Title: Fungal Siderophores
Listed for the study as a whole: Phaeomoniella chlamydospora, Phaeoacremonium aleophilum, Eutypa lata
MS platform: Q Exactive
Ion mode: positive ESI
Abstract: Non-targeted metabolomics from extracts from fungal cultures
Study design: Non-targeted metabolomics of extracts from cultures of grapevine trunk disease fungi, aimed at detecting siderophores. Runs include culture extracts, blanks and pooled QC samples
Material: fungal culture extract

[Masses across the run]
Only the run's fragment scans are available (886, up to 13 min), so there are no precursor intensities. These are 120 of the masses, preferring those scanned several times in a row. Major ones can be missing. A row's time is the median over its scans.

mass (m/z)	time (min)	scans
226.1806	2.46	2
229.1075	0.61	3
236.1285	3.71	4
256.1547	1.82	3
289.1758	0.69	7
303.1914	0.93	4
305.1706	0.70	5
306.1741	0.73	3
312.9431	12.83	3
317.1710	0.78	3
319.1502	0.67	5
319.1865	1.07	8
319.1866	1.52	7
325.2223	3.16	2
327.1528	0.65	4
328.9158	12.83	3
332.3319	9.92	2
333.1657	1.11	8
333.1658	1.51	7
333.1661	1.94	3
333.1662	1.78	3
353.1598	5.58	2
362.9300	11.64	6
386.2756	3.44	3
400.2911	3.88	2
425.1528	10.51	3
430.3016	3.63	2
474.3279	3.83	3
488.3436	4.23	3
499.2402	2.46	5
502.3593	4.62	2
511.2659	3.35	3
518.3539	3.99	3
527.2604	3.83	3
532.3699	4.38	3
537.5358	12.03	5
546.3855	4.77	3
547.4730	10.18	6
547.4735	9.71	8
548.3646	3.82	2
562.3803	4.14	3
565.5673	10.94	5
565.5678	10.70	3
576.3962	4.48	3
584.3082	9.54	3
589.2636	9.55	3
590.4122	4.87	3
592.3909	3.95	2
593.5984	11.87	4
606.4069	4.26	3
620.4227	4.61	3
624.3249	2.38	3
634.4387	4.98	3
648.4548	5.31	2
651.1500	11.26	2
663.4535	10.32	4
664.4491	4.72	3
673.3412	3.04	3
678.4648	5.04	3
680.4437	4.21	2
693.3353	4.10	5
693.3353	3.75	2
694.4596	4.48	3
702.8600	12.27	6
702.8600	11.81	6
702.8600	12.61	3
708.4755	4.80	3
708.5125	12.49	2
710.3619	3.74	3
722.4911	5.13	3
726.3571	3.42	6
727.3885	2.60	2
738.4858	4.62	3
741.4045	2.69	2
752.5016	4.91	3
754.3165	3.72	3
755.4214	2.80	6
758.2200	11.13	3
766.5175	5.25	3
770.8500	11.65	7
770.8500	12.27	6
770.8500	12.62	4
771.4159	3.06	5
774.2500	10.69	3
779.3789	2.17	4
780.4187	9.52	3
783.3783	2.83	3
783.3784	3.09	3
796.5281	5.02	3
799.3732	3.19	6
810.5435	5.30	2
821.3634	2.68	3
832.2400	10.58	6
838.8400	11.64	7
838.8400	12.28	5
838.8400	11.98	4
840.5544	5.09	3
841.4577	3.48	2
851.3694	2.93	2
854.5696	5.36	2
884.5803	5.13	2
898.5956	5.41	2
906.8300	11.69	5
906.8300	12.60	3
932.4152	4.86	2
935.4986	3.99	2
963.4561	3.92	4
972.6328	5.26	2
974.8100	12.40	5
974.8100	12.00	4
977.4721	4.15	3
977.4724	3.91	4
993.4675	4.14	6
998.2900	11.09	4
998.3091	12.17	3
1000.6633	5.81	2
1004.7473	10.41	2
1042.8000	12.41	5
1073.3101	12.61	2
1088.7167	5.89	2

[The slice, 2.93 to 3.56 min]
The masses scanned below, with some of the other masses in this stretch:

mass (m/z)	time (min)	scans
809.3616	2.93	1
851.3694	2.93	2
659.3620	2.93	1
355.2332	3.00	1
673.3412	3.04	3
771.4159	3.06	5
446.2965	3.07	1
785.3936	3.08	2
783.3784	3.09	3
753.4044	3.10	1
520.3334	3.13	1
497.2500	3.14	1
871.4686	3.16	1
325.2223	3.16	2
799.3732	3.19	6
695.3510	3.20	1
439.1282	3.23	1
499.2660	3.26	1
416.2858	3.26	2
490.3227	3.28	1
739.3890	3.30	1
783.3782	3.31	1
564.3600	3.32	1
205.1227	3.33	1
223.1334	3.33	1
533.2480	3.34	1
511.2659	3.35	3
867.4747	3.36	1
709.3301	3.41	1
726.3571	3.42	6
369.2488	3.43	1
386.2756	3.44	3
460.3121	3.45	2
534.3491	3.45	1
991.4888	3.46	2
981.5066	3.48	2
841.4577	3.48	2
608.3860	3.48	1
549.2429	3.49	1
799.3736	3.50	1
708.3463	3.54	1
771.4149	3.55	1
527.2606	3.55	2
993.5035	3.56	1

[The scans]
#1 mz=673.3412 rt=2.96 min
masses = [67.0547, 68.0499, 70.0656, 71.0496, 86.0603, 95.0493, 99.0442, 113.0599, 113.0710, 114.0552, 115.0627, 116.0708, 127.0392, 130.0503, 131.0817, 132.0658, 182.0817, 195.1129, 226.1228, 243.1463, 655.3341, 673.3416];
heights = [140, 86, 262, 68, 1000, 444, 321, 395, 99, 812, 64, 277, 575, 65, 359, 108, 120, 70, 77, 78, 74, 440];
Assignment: Likely formula C29H48N6O12 ([M+H]+, ion C29H49N6O12+). Class: Carboxylic acids and derivatives.
Annotated peaks:
  673.3416 = C29H49N6O12+ (precursor)
  655.3341 = C29H47N6O11+ (loss of H2O)
  226.1228 = C15H16NO+
  195.1129 = C10H15N2O2+
  182.0817 = C9H12NO3+
  132.0658 = C5H10NO3+
  131.0817 = C5H11N2O2+
  130.0503 = C5H8NO3+
  127.0392 = C6H7O3+
  116.0708 = C5H10NO2+
  114.0552 = C5H8NO2+
  113.0710 = C5H9N2O+
  113.0599 = C6H9O2+
  99.0442 = C5H7O2+
  95.0493 = C6H7O+
  86.0603 = C4H8NO+
  71.0496 = C4H7O+
  70.0656 = C4H8N+
  68.0499 = C4H6N+
  67.0547 = C5H7+

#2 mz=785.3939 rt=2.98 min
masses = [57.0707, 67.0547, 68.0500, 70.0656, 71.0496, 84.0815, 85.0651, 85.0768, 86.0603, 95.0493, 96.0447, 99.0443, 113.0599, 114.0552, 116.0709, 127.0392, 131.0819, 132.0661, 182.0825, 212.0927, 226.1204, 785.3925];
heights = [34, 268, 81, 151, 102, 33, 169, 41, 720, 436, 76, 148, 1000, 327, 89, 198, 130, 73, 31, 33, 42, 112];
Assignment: Ion formula C35H57N6O14+; adduct and structure open.
Annotated peaks:
  785.3925 = C35H57N6O14+ (precursor)
  132.0661 = C5H10NO3+
  131.0819 = C5H11N2O2+
  127.0392 = C6H7O3+
  116.0709 = C5H10NO2+
  114.0552 = C5H8NO2+
  113.0599 = C6H9O2+
  99.0443 = C5H7O2+
  96.0447 = C5H6NO+
  95.0493 = C6H7O+
  86.0603 = C4H8NO+
  85.0768 = C4H9N2+
  85.0651 = C5H9O+
  71.0496 = C4H7O+
  70.0656 = C4H8N+
  68.0500 = C4H6N+
  67.0547 = C5H7+

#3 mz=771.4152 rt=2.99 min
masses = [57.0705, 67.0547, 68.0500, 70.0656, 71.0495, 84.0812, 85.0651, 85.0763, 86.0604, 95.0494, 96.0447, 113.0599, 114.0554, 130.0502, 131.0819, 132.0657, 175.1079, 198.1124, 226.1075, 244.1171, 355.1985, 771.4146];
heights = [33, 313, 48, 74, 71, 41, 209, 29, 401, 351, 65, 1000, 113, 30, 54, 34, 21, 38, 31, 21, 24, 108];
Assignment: Ion formula C35H59N6O13+; adduct and structure open. Class: Carboxylic acids and derivatives.
Annotated peaks:
  771.4146 = C35H59N6O13+ (precursor)
  131.0819 = C5H11N2O2+
  114.0554 = C5H8NO2+
  113.0599 = C6H9O2+
  96.0447 = C5H6NO+
  95.0494 = C6H7O+
  86.0604 = C4H8NO+
  85.0651 = C5H9O+
  84.0812 = C5H10N+
  71.0495 = C4H7O+
  70.0656 = C4H8N+
  68.0500 = C4H6N+
  67.0547 = C5H7+

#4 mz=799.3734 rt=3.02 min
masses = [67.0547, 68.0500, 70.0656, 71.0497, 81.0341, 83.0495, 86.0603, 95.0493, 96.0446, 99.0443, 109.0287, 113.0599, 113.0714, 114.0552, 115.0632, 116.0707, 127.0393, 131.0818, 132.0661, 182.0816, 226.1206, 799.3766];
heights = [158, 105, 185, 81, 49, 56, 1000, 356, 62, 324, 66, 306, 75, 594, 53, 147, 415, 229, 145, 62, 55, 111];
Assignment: By mass alone: 116.0707 C5H10NO2+, 114.0552 C5H8NO2+, 113.0714 C5H9N2O+, 86.0603 C4H8NO+, 70.0656 C4H8N+, 68.0500 C4H6N+, 67.0547 C5H7+.

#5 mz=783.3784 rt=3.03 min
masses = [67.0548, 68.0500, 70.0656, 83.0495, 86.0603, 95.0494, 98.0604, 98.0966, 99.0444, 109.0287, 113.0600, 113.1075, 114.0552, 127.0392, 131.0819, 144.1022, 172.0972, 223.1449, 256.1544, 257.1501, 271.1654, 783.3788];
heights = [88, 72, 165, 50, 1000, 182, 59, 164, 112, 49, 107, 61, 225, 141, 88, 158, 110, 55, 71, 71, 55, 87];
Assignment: Ion formula probably C35H55N6O14+.
Annotated peaks:
  783.3788 = C35H55N6O14+ (precursor)
  223.1449 = C12H19N2O2+
  172.0972 = C8H14NO3+
  144.1022 = C7H14NO2+
  131.0819 = C5H11N2O2+
  127.0392 = C6H7O3+
  114.0552 = C5H8NO2+
  113.1075 = C6H13N2+
  113.0600 = C6H9O2+
  109.0287 = C6H5O2+
  99.0444 = C5H7O2+
  98.0966 = C6H12N+
  98.0604 = C5H8NO+
  95.0494 = C6H7O+
  86.0603 = C4H8NO+
  83.0495 = C5H7O+
  70.0656 = C4H8N+
  68.0500 = C4H6N+
  67.0548 = C5H7+

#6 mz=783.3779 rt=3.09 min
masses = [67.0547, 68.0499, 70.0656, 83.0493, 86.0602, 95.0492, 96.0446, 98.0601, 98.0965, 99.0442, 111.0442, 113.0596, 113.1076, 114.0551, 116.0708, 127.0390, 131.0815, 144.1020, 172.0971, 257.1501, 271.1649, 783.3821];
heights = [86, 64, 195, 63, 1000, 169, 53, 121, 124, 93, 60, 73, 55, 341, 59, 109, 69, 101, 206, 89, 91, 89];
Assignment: Ion formula probably C35H55N6O14+.
Annotated peaks:
  783.3821 = C35H55N6O14+ (precursor)
  172.0971 = C8H14NO3+
  144.1020 = C7H14NO2+
  131.0815 = C5H11N2O2+
  127.0390 = C6H7O3+
  116.0708 = C5H10NO2+
  114.0551 = C5H8NO2+
  113.1076 = C6H13N2+
  113.0596 = C6H9O2+
  111.0442 = C6H7O2+
  99.0442 = C5H7O2+
  98.0965 = C6H12N+
  98.0601 = C5H8NO+
  96.0446 = C5H6NO+
  95.0492 = C6H7O+
  86.0602 = C4H8NO+
  83.0493 = C5H7O+
  70.0656 = C4H8N+
  68.0499 = C4H6N+
  67.0547 = C5H7+

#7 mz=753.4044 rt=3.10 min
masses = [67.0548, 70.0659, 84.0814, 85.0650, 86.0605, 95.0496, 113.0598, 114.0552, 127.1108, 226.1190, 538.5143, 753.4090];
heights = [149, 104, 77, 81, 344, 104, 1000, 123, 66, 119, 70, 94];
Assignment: Likely formula C35H56N6O12 ([M+H]+, ion C35H57N6O12+). Class: Carboxylic acids and derivatives.
Annotated peaks:
  753.4090 = C35H57N6O12+ (precursor)
  226.1190 = C10H16N3O3+
  127.1108 = C8H15O+
  114.0552 = C5H8NO2+
  113.0598 = C6H9O2+
  95.0496 = C6H7O+
  86.0605 = C4H8NO+
  85.0650 = C5H9O+
  84.0814 = C5H10N+
  70.0659 = C4H8N+
  67.0548 = C5H7+

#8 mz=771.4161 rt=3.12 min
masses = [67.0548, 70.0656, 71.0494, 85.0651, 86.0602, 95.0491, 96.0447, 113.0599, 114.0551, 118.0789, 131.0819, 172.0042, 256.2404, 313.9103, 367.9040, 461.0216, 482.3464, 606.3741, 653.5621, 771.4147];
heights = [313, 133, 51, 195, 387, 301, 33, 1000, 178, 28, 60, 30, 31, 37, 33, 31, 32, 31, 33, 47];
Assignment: Likely formula C35H58N6O13 ([M+H]+, ion C35H59N6O13+).
Possible structures for C35H58N6O13 [M+H]+ (probability):
  CC(=CC(=O)N(O)CCCC1N=C(O)C(CCCN(O)C(=O)C=C(C)CCOC(=O)C(CCCN(O)C(=O)C=C(C)CCO)[N+](C)(C)[O-])N=C1O)CCO (in silico) 15%
  CC(=O)NC(CCCN(O)C(=O)C=C(C)CCO)C(=O)OCCC(C)CC(=O)N(O)CCCC1N=C(O)C(CCCN(O)C(=O)C=C(C)CCO)N=C1O (in silico) 3%
  other 82%
Annotated peaks:
  771.4147 = C35H59N6O13+ (precursor)
  131.0819 = C5H11N2O2+
  114.0551 = C5H8NO2+
  113.0599 = C6H9O2+
  95.0491 = C6H7O+
  86.0602 = C4H8NO+
  85.0651 = C5H9O+
  71.0494 = C4H7O+
  70.0656 = C4H8N+
  67.0548 = C5H7+

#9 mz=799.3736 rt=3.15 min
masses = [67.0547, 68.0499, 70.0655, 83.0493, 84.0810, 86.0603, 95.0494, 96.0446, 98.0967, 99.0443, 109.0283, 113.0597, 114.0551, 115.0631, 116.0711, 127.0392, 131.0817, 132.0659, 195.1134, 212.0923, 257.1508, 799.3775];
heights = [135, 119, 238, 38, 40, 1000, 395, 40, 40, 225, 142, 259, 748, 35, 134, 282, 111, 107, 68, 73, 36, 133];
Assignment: By mass alone: 116.0711 C5H10NO2+, 114.0551 C5H8NO2+, 86.0603 C4H8NO+, 70.0655 C4H8N+, 68.0499 C4H6N+, 67.0547 C5H7+.

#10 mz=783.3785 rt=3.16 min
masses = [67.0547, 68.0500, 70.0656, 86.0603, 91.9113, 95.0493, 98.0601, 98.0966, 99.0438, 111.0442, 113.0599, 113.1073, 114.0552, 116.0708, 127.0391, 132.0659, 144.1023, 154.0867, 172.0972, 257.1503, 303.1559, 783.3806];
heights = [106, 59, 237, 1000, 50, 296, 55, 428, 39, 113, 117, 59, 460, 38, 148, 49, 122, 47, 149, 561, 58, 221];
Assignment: Ion formula probably C35H55N6O14+.
Annotated peaks:
  783.3806 = C35H55N6O14+ (precursor)
  172.0972 = C8H14NO3+
  154.0867 = C8H12NO2+
  144.1023 = C7H14NO2+
  132.0659 = C5H10NO3+
  127.0391 = C6H7O3+
  114.0552 = C5H8NO2+
  113.1073 = C6H13N2+
  113.0599 = C6H9O2+
  111.0442 = C6H7O2+
  98.0966 = C6H12N+
  98.0601 = C5H8NO+
  95.0493 = C6H7O+
  86.0603 = C4H8NO+
  70.0656 = C4H8N+
  68.0500 = C4H6N+
  67.0547 = C5H7+

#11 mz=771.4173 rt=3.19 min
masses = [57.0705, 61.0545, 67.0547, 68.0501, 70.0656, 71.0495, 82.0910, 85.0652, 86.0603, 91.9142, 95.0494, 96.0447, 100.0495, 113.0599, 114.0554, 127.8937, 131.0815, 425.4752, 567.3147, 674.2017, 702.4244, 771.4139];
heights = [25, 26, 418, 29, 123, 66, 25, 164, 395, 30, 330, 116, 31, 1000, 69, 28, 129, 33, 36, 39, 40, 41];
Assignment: Likely formula C35H58N6O13 ([M+H]+, ion C35H59N6O13+). Class: Carboxylic acids and derivatives.
Possible structures for C35H58N6O13 [M+H]+ (probability):
  CC(=CC(=O)N(O)CCCC1N=C(O)C(CCCN(O)C(=O)C=C(C)CCOC(=O)C(CCCN(O)C(=O)C=C(C)CCO)[N+](C)(C)[O-])N=C1O)CCO (in silico) 15%
  CC(=O)NC(CCCN(O)C(=O)C=C(C)CCO)C(=O)OCCC(C)CC(=O)N(O)CCCC1N=C(O)C(CCCN(O)C(=O)C=C(C)CCO)N=C1O (in silico) 3%
  other 82%
Annotated peaks:
  771.4139 = C35H59N6O13+ (precursor)
  131.0815 = C5H11N2O2+
  114.0554 = C5H8NO2+
  113.0599 = C6H9O2+
  96.0447 = C5H6NO+
  95.0494 = C6H7O+
  86.0603 = C4H8NO+
  85.0652 = C5H9O+
  71.0495 = C4H7O+
  70.0656 = C4H8N+
  67.0547 = C5H7+

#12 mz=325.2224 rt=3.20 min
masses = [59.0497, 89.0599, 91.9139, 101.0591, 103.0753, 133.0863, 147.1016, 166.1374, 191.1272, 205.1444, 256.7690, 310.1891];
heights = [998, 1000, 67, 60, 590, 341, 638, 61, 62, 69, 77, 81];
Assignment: Likely formula C15H32O7 ([M+H]+, ion C15H33O7+). Class: Organooxygen compounds.
Possible structures for C15H32O7 [M+H]+ (probability):
  OCCCOCCCOCCCOCCOCCOCCO (in silico) 6%
  CCOCCOCCOCCOCCOCCOCCOC 5%
  COCCOCCCOCCOCCOCCOCCOC (in silico) 3%
  other 86%
Annotated peaks:
  205.1444 = C10H21O4+
  191.1272 = C9H19O4+
  147.1016 = C7H15O3+
  133.0863 = C6H13O3+
  103.0753 = C5H11O2+
  101.0591 = C5H9O2+
  89.0599 = C4H9O2+
  59.0497 = C3H7O+

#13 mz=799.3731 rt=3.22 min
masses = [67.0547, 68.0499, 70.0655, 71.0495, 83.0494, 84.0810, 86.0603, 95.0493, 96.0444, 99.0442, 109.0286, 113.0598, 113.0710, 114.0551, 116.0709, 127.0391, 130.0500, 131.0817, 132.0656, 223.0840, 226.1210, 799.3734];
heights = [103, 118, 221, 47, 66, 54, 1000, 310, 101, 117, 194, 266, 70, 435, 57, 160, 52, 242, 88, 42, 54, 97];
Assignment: By mass alone: 132.0656 C5H10NO3+, 130.0500 C5H8NO3+, 116.0709 C5H10NO2+, 114.0551 C5H8NO2+, 113.0710 C5H9N2O+, 86.0603 C4H8NO+, 84.0810 C5H10N+, 70.0655 C4H8N+, 68.0499 C4H6N+, 67.0547 C5H7+.

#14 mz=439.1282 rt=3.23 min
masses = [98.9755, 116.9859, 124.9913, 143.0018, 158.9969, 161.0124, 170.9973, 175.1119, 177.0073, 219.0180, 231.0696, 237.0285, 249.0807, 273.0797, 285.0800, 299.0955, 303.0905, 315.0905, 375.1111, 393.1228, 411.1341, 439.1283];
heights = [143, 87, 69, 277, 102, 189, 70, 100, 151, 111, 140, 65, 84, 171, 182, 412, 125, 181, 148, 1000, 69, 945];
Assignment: Neutral losses: CH2O2 to 393.1228, CH2O2 + H2O to 375.1111. Ranked ion formulas (unconfirmed): C21H24N2NaO5S+, score 0.46; C17H29O9P2+, score 0.14; C18H23N4O7S+, score 0.11.

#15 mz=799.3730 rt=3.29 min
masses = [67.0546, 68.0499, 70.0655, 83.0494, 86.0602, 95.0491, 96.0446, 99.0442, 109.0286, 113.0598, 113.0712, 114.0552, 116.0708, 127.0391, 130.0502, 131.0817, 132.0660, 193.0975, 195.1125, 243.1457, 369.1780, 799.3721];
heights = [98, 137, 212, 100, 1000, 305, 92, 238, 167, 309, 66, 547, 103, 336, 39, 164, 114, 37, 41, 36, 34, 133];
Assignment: By mass alone: 116.0708 C5H10NO2+, 114.0552 C5H8NO2+, 113.0712 C5H9N2O+, 86.0602 C4H8NO+, 70.0655 C4H8N+, 68.0499 C4H6N+, 67.0546 C5H7+.

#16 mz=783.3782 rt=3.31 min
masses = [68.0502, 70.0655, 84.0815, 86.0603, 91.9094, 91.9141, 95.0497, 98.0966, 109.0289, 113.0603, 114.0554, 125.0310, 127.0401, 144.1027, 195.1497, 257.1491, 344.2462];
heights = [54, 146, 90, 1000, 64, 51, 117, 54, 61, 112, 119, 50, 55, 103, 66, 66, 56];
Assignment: Ion formula probably C35H55N6O14+.
Annotated peaks:
  195.1497 = C11H19N2O+
  144.1027 = C7H14NO2+
  127.0401 = C6H7O3+
  114.0554 = C5H8NO2+
  113.0603 = C6H9O2+
  109.0289 = C6H5O2+
  98.0966 = C6H12N+
  95.0497 = C6H7O+
  86.0603 = C4H8NO+
  84.0815 = C5H10N+
  70.0655 = C4H8N+
  68.0502 = C4H6N+

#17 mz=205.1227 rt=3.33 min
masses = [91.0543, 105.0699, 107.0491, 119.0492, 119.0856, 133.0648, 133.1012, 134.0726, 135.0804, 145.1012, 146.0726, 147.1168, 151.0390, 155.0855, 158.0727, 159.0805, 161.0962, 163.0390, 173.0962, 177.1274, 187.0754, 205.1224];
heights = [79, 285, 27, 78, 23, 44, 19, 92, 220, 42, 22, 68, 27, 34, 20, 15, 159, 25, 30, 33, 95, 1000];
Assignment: Ion formula C13H17O2+; adduct and structure open.
Annotated peaks:
  205.1224 = C13H17O2+ (precursor)
  177.1274 = C12H17O+ (loss of CO)
  173.0962 = C12H13O+ (loss of CH4O)
  161.0962 = C11H13O+ (loss of C2H4O)
  159.0805 = C11H11O+ (loss of C2H6O)
  155.0855 = C12H11+
  147.1168 = C11H15+ (loss of C2H2O2)
  145.1012 = C11H13+ (loss of C2H4O2)
  135.0804 = C9H11O+ (loss of C4H6O)
  133.1012 = C10H13+ (loss of C3H4O2)
  133.0648 = C9H9O+ (loss of C4H8O)
  119.0856 = C9H11+ (loss of C4H6O2)
  119.0492 = C8H7O+ (loss of C5H10O)
  107.0491 = C7H7O+ (loss of C6H10O)
  105.0699 = C8H9+
  91.0543 = C7H7+

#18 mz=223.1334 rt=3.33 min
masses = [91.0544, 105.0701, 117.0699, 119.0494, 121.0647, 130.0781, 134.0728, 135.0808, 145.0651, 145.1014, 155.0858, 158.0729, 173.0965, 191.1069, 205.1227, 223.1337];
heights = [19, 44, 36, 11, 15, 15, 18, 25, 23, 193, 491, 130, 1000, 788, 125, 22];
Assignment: Ion formula C13H19O3+; adduct and structure open.
Annotated peaks:
  223.1337 = C13H19O3+ (precursor)
  205.1227 = C13H17O2+ (loss of H2O)
  191.1069 = C12H15O2+ (loss of CH4O)
  173.0965 = C12H13O+
  155.0858 = C12H11+
  145.1014 = C11H13+ (loss of C2H6O3)
  105.0701 = C8H9+

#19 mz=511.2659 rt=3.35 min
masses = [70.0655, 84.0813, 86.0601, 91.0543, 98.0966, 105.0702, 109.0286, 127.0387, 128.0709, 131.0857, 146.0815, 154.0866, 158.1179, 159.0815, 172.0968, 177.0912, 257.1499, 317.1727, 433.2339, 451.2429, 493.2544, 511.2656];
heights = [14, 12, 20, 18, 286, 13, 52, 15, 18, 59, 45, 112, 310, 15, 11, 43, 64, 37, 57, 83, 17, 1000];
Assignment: Neutral losses: C2H4O2 to 451.2429. By mass alone: 131.0857 C10H11+, 98.0966 C6H12N+, 91.0543 C7H7+, 86.0601 C4H8NO+. Ranked ion formulas (unconfirmed): C25H39N2O9+, score 0.26.

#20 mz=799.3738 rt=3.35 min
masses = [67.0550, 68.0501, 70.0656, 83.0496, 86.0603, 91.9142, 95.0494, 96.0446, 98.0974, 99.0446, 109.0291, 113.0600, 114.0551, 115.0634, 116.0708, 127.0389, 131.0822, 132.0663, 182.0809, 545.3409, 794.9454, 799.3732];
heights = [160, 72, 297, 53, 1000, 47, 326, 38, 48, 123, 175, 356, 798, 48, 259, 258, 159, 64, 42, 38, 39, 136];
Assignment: By mass alone: 116.0708 C5H10NO2+, 114.0551 C5H8NO2+, 86.0603 C4H8NO+, 70.0656 C4H8N+, 68.0501 C4H6N+, 67.0550 C5H7+.

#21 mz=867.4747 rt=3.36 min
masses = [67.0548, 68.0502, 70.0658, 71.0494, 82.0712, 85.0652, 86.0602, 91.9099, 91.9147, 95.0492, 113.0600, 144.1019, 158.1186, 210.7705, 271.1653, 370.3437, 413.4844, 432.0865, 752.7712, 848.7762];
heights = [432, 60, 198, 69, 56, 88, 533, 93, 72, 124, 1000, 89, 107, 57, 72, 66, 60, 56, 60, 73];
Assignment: By mass alone: 158.1186 C8H16NO2+, 86.0602 C4H8NO+, 70.0658 C4H8N+, 68.0502 C4H6N+, 67.0548 C5H7+.

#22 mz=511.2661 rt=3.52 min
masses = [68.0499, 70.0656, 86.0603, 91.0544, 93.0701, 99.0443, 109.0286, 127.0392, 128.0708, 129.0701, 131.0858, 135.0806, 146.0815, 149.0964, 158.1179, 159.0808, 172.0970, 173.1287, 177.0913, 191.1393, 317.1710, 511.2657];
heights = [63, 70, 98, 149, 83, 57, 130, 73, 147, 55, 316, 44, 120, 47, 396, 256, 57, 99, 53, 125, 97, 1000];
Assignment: By mass alone: 131.0858 C10H11+, 129.0701 C10H9+, 93.0701 C7H9+, 91.0544 C7H7+, 86.0603 C4H8NO+, 70.0656 C4H8N+, 68.0499 C4H6N+.

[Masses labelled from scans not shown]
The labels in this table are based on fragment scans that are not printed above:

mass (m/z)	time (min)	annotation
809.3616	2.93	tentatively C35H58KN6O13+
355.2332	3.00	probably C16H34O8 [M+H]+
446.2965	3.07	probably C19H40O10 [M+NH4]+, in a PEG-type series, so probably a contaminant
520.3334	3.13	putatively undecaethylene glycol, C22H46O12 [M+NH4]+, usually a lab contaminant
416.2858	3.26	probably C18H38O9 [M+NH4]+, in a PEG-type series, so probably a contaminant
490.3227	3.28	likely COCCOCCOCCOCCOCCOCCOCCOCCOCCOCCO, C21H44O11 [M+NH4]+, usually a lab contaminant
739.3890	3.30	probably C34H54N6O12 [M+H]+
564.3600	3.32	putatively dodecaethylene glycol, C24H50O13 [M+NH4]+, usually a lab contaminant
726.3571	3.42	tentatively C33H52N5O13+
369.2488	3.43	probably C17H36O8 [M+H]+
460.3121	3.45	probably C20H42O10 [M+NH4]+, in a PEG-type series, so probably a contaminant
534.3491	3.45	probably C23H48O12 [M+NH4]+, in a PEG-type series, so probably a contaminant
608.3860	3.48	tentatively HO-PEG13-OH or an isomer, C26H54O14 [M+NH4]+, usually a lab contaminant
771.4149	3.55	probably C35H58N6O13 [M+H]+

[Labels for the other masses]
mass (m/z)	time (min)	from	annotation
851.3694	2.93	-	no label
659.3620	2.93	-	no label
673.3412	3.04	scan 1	probably C29H48N6O12 [M+H]+
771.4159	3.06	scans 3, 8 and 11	probably C35H58N6O13 [M+H]+
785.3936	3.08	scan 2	C35H57N6O14+
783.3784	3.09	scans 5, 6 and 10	tentatively C35H55N6O14+
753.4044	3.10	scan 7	probably C35H56N6O12 [M+H]+
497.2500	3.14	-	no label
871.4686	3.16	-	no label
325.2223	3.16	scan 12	probably C15H32O7 [M+H]+
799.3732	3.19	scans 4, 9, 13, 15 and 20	no label
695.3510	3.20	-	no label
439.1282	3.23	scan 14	no label
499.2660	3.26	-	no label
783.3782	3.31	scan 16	tentatively C35H55N6O14+
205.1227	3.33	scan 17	C13H17O2+
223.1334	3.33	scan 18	C13H19O3+
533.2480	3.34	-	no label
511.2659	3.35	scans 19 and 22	no label
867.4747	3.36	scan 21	no label
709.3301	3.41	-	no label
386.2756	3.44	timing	probably [M+NH4]+ of the molecule that gives 369.2488 (C17H36O8)
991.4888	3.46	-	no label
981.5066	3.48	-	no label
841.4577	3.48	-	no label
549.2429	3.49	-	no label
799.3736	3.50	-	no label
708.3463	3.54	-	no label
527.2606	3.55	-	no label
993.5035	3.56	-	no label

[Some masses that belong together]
- At 3.43 min, 2 masses probably come from one molecule, C17H36O8: 369.2488 [M+H]+ and 386.2756 [M+NH4]+.